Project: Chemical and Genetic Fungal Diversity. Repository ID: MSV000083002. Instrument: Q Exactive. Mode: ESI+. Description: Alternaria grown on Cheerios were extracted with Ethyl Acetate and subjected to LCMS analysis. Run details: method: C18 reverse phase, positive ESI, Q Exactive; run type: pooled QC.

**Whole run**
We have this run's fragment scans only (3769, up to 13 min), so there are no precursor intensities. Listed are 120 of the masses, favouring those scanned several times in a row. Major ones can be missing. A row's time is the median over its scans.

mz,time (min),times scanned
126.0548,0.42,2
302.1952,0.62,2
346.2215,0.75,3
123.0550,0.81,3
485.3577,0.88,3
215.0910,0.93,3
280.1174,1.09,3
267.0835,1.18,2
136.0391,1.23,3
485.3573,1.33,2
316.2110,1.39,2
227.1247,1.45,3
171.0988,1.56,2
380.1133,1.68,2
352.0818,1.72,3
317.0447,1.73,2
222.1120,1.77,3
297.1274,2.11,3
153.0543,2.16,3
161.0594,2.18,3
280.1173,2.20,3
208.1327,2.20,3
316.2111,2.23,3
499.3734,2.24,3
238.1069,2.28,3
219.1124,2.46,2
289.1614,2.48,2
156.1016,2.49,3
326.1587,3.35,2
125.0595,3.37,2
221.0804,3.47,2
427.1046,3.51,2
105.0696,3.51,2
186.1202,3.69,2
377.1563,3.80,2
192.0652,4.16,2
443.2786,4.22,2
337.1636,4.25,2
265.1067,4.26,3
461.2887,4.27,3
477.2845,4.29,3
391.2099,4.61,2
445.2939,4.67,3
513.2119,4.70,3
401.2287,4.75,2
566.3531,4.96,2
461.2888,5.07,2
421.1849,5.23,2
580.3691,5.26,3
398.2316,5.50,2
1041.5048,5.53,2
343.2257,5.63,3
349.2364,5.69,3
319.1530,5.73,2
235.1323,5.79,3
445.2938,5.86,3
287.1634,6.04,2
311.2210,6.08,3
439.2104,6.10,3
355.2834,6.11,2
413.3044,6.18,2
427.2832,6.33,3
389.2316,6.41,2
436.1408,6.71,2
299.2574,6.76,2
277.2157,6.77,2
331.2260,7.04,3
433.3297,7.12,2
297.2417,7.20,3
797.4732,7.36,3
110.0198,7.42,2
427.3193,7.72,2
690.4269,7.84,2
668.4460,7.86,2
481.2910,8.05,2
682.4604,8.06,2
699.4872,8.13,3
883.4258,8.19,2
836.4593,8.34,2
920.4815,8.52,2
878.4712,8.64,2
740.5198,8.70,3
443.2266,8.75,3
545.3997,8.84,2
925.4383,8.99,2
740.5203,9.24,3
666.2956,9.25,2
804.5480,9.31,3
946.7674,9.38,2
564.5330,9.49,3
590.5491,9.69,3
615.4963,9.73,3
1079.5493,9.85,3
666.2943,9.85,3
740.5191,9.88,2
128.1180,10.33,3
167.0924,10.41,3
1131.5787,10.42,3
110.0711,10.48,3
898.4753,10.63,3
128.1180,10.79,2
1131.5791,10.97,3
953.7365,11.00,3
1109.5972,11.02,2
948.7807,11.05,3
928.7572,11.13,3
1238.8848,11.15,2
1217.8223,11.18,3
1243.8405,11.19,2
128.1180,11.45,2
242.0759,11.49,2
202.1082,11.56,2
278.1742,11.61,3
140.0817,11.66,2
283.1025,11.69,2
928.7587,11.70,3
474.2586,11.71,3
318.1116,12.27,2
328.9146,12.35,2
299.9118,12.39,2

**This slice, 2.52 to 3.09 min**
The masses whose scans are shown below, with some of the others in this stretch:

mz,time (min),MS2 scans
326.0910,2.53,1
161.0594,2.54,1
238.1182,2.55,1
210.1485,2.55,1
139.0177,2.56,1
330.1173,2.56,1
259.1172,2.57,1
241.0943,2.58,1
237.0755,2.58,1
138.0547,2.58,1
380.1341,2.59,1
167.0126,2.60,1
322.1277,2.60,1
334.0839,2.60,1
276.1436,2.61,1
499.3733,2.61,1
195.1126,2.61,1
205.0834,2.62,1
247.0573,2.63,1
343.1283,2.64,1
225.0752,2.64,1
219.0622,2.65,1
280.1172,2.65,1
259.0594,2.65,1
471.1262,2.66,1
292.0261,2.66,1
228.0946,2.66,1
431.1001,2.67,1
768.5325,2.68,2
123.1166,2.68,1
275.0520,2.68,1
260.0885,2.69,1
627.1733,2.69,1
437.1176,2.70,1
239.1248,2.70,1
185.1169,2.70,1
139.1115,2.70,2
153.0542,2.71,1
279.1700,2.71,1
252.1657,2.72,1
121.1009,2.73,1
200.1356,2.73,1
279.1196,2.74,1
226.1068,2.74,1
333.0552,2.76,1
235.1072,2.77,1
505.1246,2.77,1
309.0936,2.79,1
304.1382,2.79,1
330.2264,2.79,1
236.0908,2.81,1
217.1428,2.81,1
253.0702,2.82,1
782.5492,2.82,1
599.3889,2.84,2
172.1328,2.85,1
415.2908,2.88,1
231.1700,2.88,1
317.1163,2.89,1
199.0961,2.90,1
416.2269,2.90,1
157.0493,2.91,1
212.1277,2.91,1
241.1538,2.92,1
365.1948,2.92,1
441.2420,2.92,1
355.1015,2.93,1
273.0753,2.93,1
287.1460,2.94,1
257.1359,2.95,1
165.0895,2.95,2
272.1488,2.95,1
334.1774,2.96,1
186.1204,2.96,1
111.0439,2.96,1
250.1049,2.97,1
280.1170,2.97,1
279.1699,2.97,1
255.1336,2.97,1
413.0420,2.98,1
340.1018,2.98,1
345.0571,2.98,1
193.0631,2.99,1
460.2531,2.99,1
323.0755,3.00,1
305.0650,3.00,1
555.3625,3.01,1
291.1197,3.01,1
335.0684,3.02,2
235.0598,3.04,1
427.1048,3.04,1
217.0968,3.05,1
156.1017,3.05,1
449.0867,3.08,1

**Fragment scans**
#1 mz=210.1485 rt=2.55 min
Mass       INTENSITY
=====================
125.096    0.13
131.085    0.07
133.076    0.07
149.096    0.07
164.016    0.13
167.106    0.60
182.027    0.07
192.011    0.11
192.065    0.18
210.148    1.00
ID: The ion is C12H20NO2+. A better scan would help confirm this.
Peak formulas, by exact mass: 125.096 = C8H13O+ | 131.085 = C10H11+ | 149.096 = C10H13O+ | 167.106 = C10H15O2+ | 210.148 = C12H20NO2+ precursor

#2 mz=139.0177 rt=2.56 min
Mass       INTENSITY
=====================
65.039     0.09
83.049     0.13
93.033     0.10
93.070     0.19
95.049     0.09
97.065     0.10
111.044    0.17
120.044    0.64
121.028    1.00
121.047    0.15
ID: Small ions: 65.039 C5H5+.

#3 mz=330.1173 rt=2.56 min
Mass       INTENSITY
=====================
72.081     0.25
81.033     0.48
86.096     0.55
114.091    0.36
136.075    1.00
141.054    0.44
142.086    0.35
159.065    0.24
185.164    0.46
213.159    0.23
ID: The ion is C14H20NO8+. A better scan would help confirm this.
Peak formulas, by exact mass: 81.033 = C5H5O+ | 141.054 = C7H9O3+ | 159.065 = C7H11O4+

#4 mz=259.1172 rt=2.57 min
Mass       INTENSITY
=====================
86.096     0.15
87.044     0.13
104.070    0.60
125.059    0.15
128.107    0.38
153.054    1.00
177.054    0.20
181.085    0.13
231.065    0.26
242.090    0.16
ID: Neutral losses: NH3 to 242.090. Small ions: 153.054 C8H9O3+, 128.107 C7H14NO+, 125.059 C7H9O2+, 104.070 C4H10NO2+, 87.044 C4H7O2+, 86.096 C5H12N+.

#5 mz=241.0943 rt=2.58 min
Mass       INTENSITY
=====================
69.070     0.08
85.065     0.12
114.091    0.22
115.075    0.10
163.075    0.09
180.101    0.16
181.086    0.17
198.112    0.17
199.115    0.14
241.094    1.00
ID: C12H14N2NaO2+; most likely C12H14N2O2 as [M+Na]+. No structure assigned. Another ion of the same compound would help confirm this.
Peak formulas, by exact mass: 69.070 = C5H9+ | 85.065 = C5H9O+ | 114.091 = C6H12NO+ | 115.075 = C6H11O2+ | 163.075 = C10H11O2+ | 181.086 = C11H12NNa+• | 241.094 = C12H14N2NaO2+ precursor

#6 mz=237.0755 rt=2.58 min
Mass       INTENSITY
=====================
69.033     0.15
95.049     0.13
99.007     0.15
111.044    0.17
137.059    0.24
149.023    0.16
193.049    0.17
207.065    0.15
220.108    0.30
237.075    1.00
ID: C12H13O5+; most likely C12H12O5 as [M+H]+. No structure assigned.
Structure candidates for C12H12O5 [M+H]+, most likely first: Radicinin, CC=Cc1cc2c(c(=O)o1)C(=O)C(O)C(C)O2 (22%) | other (78%)
Peak formulas, by exact mass: 69.033 = C4H5O+ | 95.049 = C6H7O+ | 99.007 = C4H3O3+ | 111.044 = C6H7O2+ | 137.059 = C8H9O2+ | 149.023 = C8H5O3+ | 193.049 = C10H9O4+ | 207.065 = C11H11O4+ | 237.075 = C12H13O5+ precursor

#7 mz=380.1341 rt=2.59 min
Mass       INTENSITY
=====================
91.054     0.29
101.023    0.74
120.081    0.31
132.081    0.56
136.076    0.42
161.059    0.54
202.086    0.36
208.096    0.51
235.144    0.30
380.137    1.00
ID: Ranked ion formulas (unconfirmed): C18H22NO8+ 0.22. Small ions: 136.076 C8H10NO+, 132.081 C9H10N+, 120.081 C8H10N+, 101.023 C4H5O3+, 91.054 C7H7+. Often a marker: 136.076 (tyrosine immonium), 120.081 (phenylalanine immonium), 91.054 (benzyl or tropylium); isomers are possible.

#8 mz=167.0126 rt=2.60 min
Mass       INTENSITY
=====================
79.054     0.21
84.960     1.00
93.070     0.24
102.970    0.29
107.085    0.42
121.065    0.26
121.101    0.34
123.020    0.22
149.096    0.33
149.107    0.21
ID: Reads as inorganic or metal-containing ion. A better scan would help confirm this.

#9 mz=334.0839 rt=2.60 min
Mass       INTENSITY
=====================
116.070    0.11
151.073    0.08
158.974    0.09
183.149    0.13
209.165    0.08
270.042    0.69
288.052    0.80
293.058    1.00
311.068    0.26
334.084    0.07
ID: Small ions: 116.070 C5H10NO2+.

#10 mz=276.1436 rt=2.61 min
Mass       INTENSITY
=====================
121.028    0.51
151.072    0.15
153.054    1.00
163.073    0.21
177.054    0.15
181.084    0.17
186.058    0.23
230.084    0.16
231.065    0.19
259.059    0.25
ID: C12H22NO6+; most likely C12H18O6 as [M+NH4]+. No structure assigned. Some main peaks are unassigned, so the spectrum may be mixed.

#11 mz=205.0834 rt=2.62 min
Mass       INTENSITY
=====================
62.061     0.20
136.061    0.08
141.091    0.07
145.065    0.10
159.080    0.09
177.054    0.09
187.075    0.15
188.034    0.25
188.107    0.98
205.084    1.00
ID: Tentative composition C10H14NaO3+. A better scan would help confirm this.

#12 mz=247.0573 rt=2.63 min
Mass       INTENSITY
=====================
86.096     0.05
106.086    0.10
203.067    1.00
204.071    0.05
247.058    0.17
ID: Tentative composition C11H12NaO5+.
Peak formulas, by exact mass: 203.067 = C10H12NaO3+ | 247.058 = C11H12NaO5+ precursor

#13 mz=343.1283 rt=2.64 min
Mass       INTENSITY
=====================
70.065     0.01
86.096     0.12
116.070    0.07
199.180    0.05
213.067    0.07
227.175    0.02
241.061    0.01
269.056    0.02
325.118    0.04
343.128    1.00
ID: C18H19N2O5+; most likely C18H18N2O5 as [M+H]+. No structure assigned. A better scan would help confirm this.
Peak formulas, by exact mass: 70.065 = C4H8N+ | 86.096 = C5H12N+ | 116.070 = C5H10NO2+ | 241.061 = C13H9N2O3+ | 269.056 = C14H9N2O4+ | 325.118 = C18H17N2O4+ | 343.128 = C18H19N2O5+ precursor

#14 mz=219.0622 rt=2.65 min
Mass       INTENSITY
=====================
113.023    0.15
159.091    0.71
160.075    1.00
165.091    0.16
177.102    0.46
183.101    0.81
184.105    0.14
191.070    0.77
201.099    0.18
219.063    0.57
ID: Tentative composition C10H12NaO4+. Some main peaks are unassigned, so the spectrum may be mixed.

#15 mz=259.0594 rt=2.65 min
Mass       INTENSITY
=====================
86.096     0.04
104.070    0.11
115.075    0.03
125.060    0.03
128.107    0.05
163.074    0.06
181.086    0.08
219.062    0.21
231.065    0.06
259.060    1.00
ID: Neutral losses: CO to 231.065. Small ions: 125.060 C7H9O2+, 115.075 C6H11O2+, 104.070 C4H10NO2+.

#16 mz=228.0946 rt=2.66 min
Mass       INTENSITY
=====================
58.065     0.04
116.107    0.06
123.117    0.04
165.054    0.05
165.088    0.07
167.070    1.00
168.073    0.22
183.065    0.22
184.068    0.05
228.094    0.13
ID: C11H15O5+; most likely C11H14O5 as [M+H]+. No structure assigned. The selected precursor is its M+1 isotope peak.

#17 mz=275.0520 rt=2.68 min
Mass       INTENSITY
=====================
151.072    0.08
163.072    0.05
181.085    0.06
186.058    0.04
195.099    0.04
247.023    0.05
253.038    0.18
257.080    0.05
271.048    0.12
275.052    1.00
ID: The ion is C12H12NaO6+. A better scan would help confirm this.

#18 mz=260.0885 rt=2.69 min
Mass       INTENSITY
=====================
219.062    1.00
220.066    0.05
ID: Tentative composition C12H15NNaO4+. A better scan would help confirm this.
Structure candidates for C12H15NO4 [M+Na]+, most likely first: Ethopabate, CCOc1cc(NC(C)=O)ccc1C(=O)OC (18%) | other (82%)
Peak formulas, by exact mass: 219.062 = C10H12NaO4+

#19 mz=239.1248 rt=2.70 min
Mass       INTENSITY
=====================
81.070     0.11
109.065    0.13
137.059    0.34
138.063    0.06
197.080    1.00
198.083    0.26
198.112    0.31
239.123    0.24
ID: The ion is C11H20NaO4+. Another ion of the same compound would help confirm this. Some main peaks are unassigned, so the spectrum may be mixed.

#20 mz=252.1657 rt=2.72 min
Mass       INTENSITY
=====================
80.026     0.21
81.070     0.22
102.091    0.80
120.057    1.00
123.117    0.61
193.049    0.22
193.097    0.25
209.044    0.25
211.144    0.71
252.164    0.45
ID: No annotation.

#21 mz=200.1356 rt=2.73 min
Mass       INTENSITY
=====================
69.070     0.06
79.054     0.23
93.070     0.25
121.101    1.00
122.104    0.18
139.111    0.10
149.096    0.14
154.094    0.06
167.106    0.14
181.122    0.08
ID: C11H19O3+; most likely C11H18O3 as [M+H]+. No structure assigned. The selected precursor is its M+1 isotope peak.

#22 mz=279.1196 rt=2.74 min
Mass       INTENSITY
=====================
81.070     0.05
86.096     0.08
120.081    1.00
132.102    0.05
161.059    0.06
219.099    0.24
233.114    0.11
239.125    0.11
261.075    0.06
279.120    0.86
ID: Neutral losses: CH2O2 to 233.114, C2H4O2 to 219.099. Small ions: 120.081 C8H10N+, 86.096 C5H12N+, 81.070 C6H9+. Often a marker: 120.081 (phenylalanine immonium); isomers are possible.

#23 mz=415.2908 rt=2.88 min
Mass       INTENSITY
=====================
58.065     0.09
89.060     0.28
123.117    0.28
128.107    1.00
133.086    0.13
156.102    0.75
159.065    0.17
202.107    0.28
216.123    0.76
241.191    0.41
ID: Ranked ion formulas (unconfirmed): C20H39N4O5+ 0.45. Small ions: 159.065 C7H11O4+, 156.102 C8H14NO2+, 133.086 C6H13O3+, 128.107 C7H14NO+, 123.117 C9H15+, 89.060 C4H9O2+, 58.065 C3H8N+. Often a marker: 89.060 (polyethylene glycol unit); isomers are possible.

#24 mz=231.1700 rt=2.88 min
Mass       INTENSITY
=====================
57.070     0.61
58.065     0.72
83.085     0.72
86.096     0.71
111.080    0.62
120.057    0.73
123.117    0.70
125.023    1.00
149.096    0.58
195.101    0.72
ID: C11H23N2O3+; most likely C11H19NO3 as [M+NH4]+. No structure assigned. A better scan would help confirm this.
Peak formulas, by exact mass: 57.070 = C4H9+ | 58.065 = C3H8N+ | 83.085 = C6H11+ | 86.096 = C5H12N+ | 111.080 = C7H11O+ | 120.057 = C8H8O+• | 123.117 = C9H15+ | 125.023 = C6H5O3+ | 149.096 = C10H13O+

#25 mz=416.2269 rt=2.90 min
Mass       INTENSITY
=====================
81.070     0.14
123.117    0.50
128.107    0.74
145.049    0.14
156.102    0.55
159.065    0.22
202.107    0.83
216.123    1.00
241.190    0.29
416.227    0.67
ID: C20H34NO8+; most likely C20H33NO8 as [M+H]+. No structure assigned. A better scan would help confirm this.
Peak formulas, by exact mass: 81.070 = C6H9+ | 123.117 = C9H15+ | 128.107 = C7H14NO+ | 145.049 = C6H9O4+ | 156.102 = C8H14NO2+ | 159.065 = C7H11O4+ | 202.107 = C9H16NO4+ | 216.123 = C10H18NO4+ | 416.227 = C20H34NO8+ precursor

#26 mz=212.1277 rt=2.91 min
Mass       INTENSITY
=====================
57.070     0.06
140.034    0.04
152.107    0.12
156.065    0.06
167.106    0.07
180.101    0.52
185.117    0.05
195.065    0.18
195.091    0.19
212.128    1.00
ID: C11H18NO3+; most likely C11H17NO3 as [M+H]+. No structure assigned.
Peak formulas, by exact mass: 57.070 = C4H9+ | 140.034 = C6H6NO3+ | 152.107 = C9H14NO+ | 156.065 = C7H10NO3+ | 167.106 = C10H15O2+ | 180.101 = C10H14NO2+ | 185.117 = C10H17O3+ | 212.128 = C11H18NO3+ precursor

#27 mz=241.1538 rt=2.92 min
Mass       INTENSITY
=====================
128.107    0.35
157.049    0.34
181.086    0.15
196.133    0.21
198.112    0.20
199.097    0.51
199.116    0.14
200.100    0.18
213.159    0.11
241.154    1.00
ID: The ion is C12H21N2O3+. A better scan would help confirm this.

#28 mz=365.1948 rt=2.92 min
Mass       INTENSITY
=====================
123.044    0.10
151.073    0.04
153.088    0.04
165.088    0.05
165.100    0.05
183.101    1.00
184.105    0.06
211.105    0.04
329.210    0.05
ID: Tentative composition C20H29O6+.
Peak formulas, by exact mass: 123.044 = C7H7O2+ | 183.101 = C10H15O3+

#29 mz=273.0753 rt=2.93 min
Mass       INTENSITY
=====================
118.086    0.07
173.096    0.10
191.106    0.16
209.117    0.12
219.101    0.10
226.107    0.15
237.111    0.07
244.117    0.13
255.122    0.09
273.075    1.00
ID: Small ions: 118.086 C5H12NO2+.

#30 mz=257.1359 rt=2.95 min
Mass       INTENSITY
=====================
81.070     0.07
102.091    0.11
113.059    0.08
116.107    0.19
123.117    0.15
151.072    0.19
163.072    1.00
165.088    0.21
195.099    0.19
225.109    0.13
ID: Neutral losses: CH4O to 225.109. Small ions: 116.107 C6H14NO+, 102.091 C5H12NO+, 81.070 C6H9+.

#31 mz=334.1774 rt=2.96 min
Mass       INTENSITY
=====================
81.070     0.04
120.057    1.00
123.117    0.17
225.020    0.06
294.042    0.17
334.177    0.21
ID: C16H29ClNO4+; most likely C16H28ClNO4 as [M+H]+. No structure assigned.
Structure candidates for C16H28ClNO4 [M+H]+, most likely first: CC1(C)CC(OC(=O)CCCC(=O)O)CC(C)(C)N1CCCl (in silico) (14%) | other (86%)
Peak formulas, by exact mass: 81.070 = C6H9+ | 120.057 = C5H11ClN+ | 123.117 = C9H15+ | 334.177 = C16H29ClNO4+ precursor

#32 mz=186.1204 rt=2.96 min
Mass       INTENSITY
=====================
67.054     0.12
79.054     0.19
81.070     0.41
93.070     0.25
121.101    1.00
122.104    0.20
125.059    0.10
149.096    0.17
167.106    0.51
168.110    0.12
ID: C10H17O3+; most likely C10H16O3 as [M+H]+. No structure assigned. The selected precursor is its M+1 isotope peak.

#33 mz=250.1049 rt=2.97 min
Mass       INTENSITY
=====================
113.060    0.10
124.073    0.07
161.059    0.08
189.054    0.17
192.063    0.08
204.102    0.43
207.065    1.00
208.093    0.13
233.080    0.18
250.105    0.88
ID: Tentative composition C11H17NNaO4+. A better scan would help confirm this.

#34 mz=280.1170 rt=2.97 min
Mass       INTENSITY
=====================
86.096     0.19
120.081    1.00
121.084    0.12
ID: Tentative composition C14H18NO5+.
Peak formulas, by exact mass: 86.096 = C5H12N+ | 120.081 = C8H10N+

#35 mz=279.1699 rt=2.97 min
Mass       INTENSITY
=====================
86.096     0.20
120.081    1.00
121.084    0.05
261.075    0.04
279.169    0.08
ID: [M+H]+ of C15H22N2O3; a weak lead is H-Phe-Leu-OH, CC(C)CC(NC(=O)C(N)Cc1ccccc1)C(=O)O or something close to it.
Peak formulas, by exact mass: 86.096 = C5H12N+ | 120.081 = C8H10N+ | 279.169 = C15H23N2O3+ precursor

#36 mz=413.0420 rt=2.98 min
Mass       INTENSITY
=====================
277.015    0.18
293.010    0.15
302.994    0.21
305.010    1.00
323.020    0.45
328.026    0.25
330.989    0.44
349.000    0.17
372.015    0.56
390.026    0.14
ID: Probably not a sample metabolite as such: iron adduct ion, FeC18H17N2O6+.

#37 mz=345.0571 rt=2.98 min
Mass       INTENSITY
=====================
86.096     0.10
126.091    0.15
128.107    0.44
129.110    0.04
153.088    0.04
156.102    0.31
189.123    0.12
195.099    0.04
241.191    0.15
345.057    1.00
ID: Small ions: 128.107 C7H14NO+, 126.091 C7H12NO+, 86.096 C5H12N+. Often a marker: 86.096 (leucine or isoleucine immonium); isomers are possible.

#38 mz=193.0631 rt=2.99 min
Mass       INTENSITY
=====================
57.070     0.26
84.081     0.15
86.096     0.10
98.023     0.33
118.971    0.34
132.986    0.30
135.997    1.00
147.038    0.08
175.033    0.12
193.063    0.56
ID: Small ions: 86.096 C5H12N+, 84.081 C5H10N+, 57.070 C4H9+.

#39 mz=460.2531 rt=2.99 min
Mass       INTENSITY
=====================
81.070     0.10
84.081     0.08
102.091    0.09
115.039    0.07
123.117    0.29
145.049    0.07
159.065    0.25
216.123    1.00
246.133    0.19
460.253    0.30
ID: Tentative composition C22H38NO9+.
Peak formulas, by exact mass: 81.070 = C6H9+ | 84.081 = C5H10N+ | 102.091 = C5H12NO+ | 115.039 = C5H7O3+ | 123.117 = C9H15+ | 145.049 = C6H9O4+ | 159.065 = C7H11O4+ | 216.123 = C10H18NO4+ | 246.133 = C11H20NO5+ | 460.253 = C22H38NO9+ precursor

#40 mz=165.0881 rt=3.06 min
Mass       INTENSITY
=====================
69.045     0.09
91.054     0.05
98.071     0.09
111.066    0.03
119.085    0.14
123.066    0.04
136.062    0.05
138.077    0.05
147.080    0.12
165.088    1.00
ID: The ion is C6H9N6+. A better scan would help confirm this.

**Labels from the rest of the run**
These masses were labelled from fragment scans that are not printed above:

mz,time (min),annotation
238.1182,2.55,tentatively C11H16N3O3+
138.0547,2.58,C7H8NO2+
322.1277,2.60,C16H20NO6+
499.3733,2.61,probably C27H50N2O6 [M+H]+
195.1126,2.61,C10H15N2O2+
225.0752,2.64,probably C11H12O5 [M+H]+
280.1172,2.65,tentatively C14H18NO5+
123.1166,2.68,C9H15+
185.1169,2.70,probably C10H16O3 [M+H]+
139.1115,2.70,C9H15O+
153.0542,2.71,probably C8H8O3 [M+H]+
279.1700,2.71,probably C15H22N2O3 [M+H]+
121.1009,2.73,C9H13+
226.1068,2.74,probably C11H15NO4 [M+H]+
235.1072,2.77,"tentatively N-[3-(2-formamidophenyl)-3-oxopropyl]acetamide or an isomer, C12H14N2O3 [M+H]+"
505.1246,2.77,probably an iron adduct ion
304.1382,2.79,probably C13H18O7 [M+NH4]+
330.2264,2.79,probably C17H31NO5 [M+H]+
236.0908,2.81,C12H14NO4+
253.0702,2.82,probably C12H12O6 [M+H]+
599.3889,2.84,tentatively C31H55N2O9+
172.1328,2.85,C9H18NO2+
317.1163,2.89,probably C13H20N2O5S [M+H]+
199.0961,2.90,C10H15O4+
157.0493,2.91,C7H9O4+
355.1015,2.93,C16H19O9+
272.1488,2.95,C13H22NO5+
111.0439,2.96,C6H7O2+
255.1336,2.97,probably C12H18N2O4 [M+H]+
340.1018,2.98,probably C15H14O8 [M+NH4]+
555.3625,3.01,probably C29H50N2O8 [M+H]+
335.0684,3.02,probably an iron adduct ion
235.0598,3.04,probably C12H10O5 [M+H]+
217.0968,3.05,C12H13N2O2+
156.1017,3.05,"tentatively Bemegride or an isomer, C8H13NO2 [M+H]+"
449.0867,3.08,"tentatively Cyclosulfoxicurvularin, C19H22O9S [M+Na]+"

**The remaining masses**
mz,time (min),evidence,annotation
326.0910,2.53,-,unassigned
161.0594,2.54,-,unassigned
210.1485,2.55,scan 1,probably C12H20NO2+
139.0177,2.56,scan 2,unassigned
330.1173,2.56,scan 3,probably C14H20NO8+
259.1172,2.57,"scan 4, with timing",probably [M+H]+ of the molecule that gives 276.1436 (C12H18O6)
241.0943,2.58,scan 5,probably C12H14N2O2 [M+Na]+
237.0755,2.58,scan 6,probably C12H12O5 [M+H]+
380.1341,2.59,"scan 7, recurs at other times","unassigned (perhaps background, or a peak's tail)"
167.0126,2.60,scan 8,probably an inorganic or metal-containing ion
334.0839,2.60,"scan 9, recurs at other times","unassigned (perhaps background, or a peak's tail)"
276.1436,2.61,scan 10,probably C12H18O6 [M+NH4]+ (the spectrum may be mixed)
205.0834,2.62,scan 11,tentatively C10H14NaO3+
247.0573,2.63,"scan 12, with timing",probably [M+Na]+ of the molecule that gives 225.0752 (C11H12O5)
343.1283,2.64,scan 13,probably C18H18N2O5 [M+H]+
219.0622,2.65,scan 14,tentatively C10H12NaO4+ (the spectrum may be mixed)
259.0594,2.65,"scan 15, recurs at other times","unassigned (perhaps background, or a peak's tail)"
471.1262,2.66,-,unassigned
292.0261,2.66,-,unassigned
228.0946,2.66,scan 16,perhaps an isotope peak of C11H15O5+
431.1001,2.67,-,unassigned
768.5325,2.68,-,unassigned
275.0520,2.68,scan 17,probably C12H12NaO6+
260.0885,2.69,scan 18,tentatively C12H15NNaO4+
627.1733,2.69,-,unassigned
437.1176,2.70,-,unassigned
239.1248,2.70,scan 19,probably C11H20NaO4+ (the spectrum may be mixed)
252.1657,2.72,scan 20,unassigned
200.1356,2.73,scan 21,perhaps an isotope peak of C11H19O3+
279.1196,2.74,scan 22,unassigned
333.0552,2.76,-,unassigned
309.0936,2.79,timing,probably [M+Na]+ of the molecule that gives 304.1382 (C13H18O7)
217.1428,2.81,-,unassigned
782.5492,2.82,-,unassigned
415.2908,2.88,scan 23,unassigned
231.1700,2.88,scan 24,probably C11H19NO3 [M+NH4]+
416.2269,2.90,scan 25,probably C20H33NO8 [M+H]+
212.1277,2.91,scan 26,probably C11H17NO3 [M+H]+
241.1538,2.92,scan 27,probably C12H21N2O3+
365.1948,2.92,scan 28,tentatively C20H29O6+
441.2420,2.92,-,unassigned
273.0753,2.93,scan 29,unassigned
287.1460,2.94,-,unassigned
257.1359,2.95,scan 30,unassigned
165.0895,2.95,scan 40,probably C6H9N6+
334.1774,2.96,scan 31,probably C16H28ClNO4 [M+H]+
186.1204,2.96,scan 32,perhaps an isotope peak of C10H17O3+
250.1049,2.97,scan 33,tentatively C11H17NNaO4+
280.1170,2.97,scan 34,tentatively C14H18NO5+
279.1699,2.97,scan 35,"tentatively H-Phe-Leu-OH or an isomer, C15H22N2O3 [M+H]+"
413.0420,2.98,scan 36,probably an iron adduct ion
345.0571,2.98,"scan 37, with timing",probably [M+Na]+ of the molecule that gives 340.1018 (C15H14O8)
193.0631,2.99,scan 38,unassigned
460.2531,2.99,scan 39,tentatively C22H38NO9+
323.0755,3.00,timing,probably [M+H]+ of the molecule that gives 340.1018 (C15H14O8)
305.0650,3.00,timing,probably [M+H-H2O]+ of the molecule that gives 340.1018 (C15H14O8)
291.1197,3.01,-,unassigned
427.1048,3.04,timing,probably [M+H]+ of the molecule that gives 449.0867 (tentatively Cyclosulfoxicurvularin)

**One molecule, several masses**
- At 2.61 min, 2 masses probably come from one molecule, C12H18O6: 276.1436 [M+NH4]+ and 259.1172 [M+H]+.
- At 2.64 min, 2 masses probably come from one molecule, C11H12O5: 225.0752 [M+H]+ and 247.0573 [M+Na]+.
- At 2.79 min, 2 masses probably come from one molecule, C13H18O7: 304.1382 [M+NH4]+ and 309.0936 [M+Na]+.
- At 2.98 min, 4 masses probably come from one molecule, C15H14O8: 340.1018 [M+NH4]+, 323.0755 [M+H]+, 345.0571 [M+Na]+ and 305.0650 [M+H-H2O]+.
- At 3.08 min, 2 masses probably come from one molecule, tentatively Cyclosulfoxicurvularin (C19H22O9S): 449.0867 [M+Na]+ and 427.1048 [M+H]+.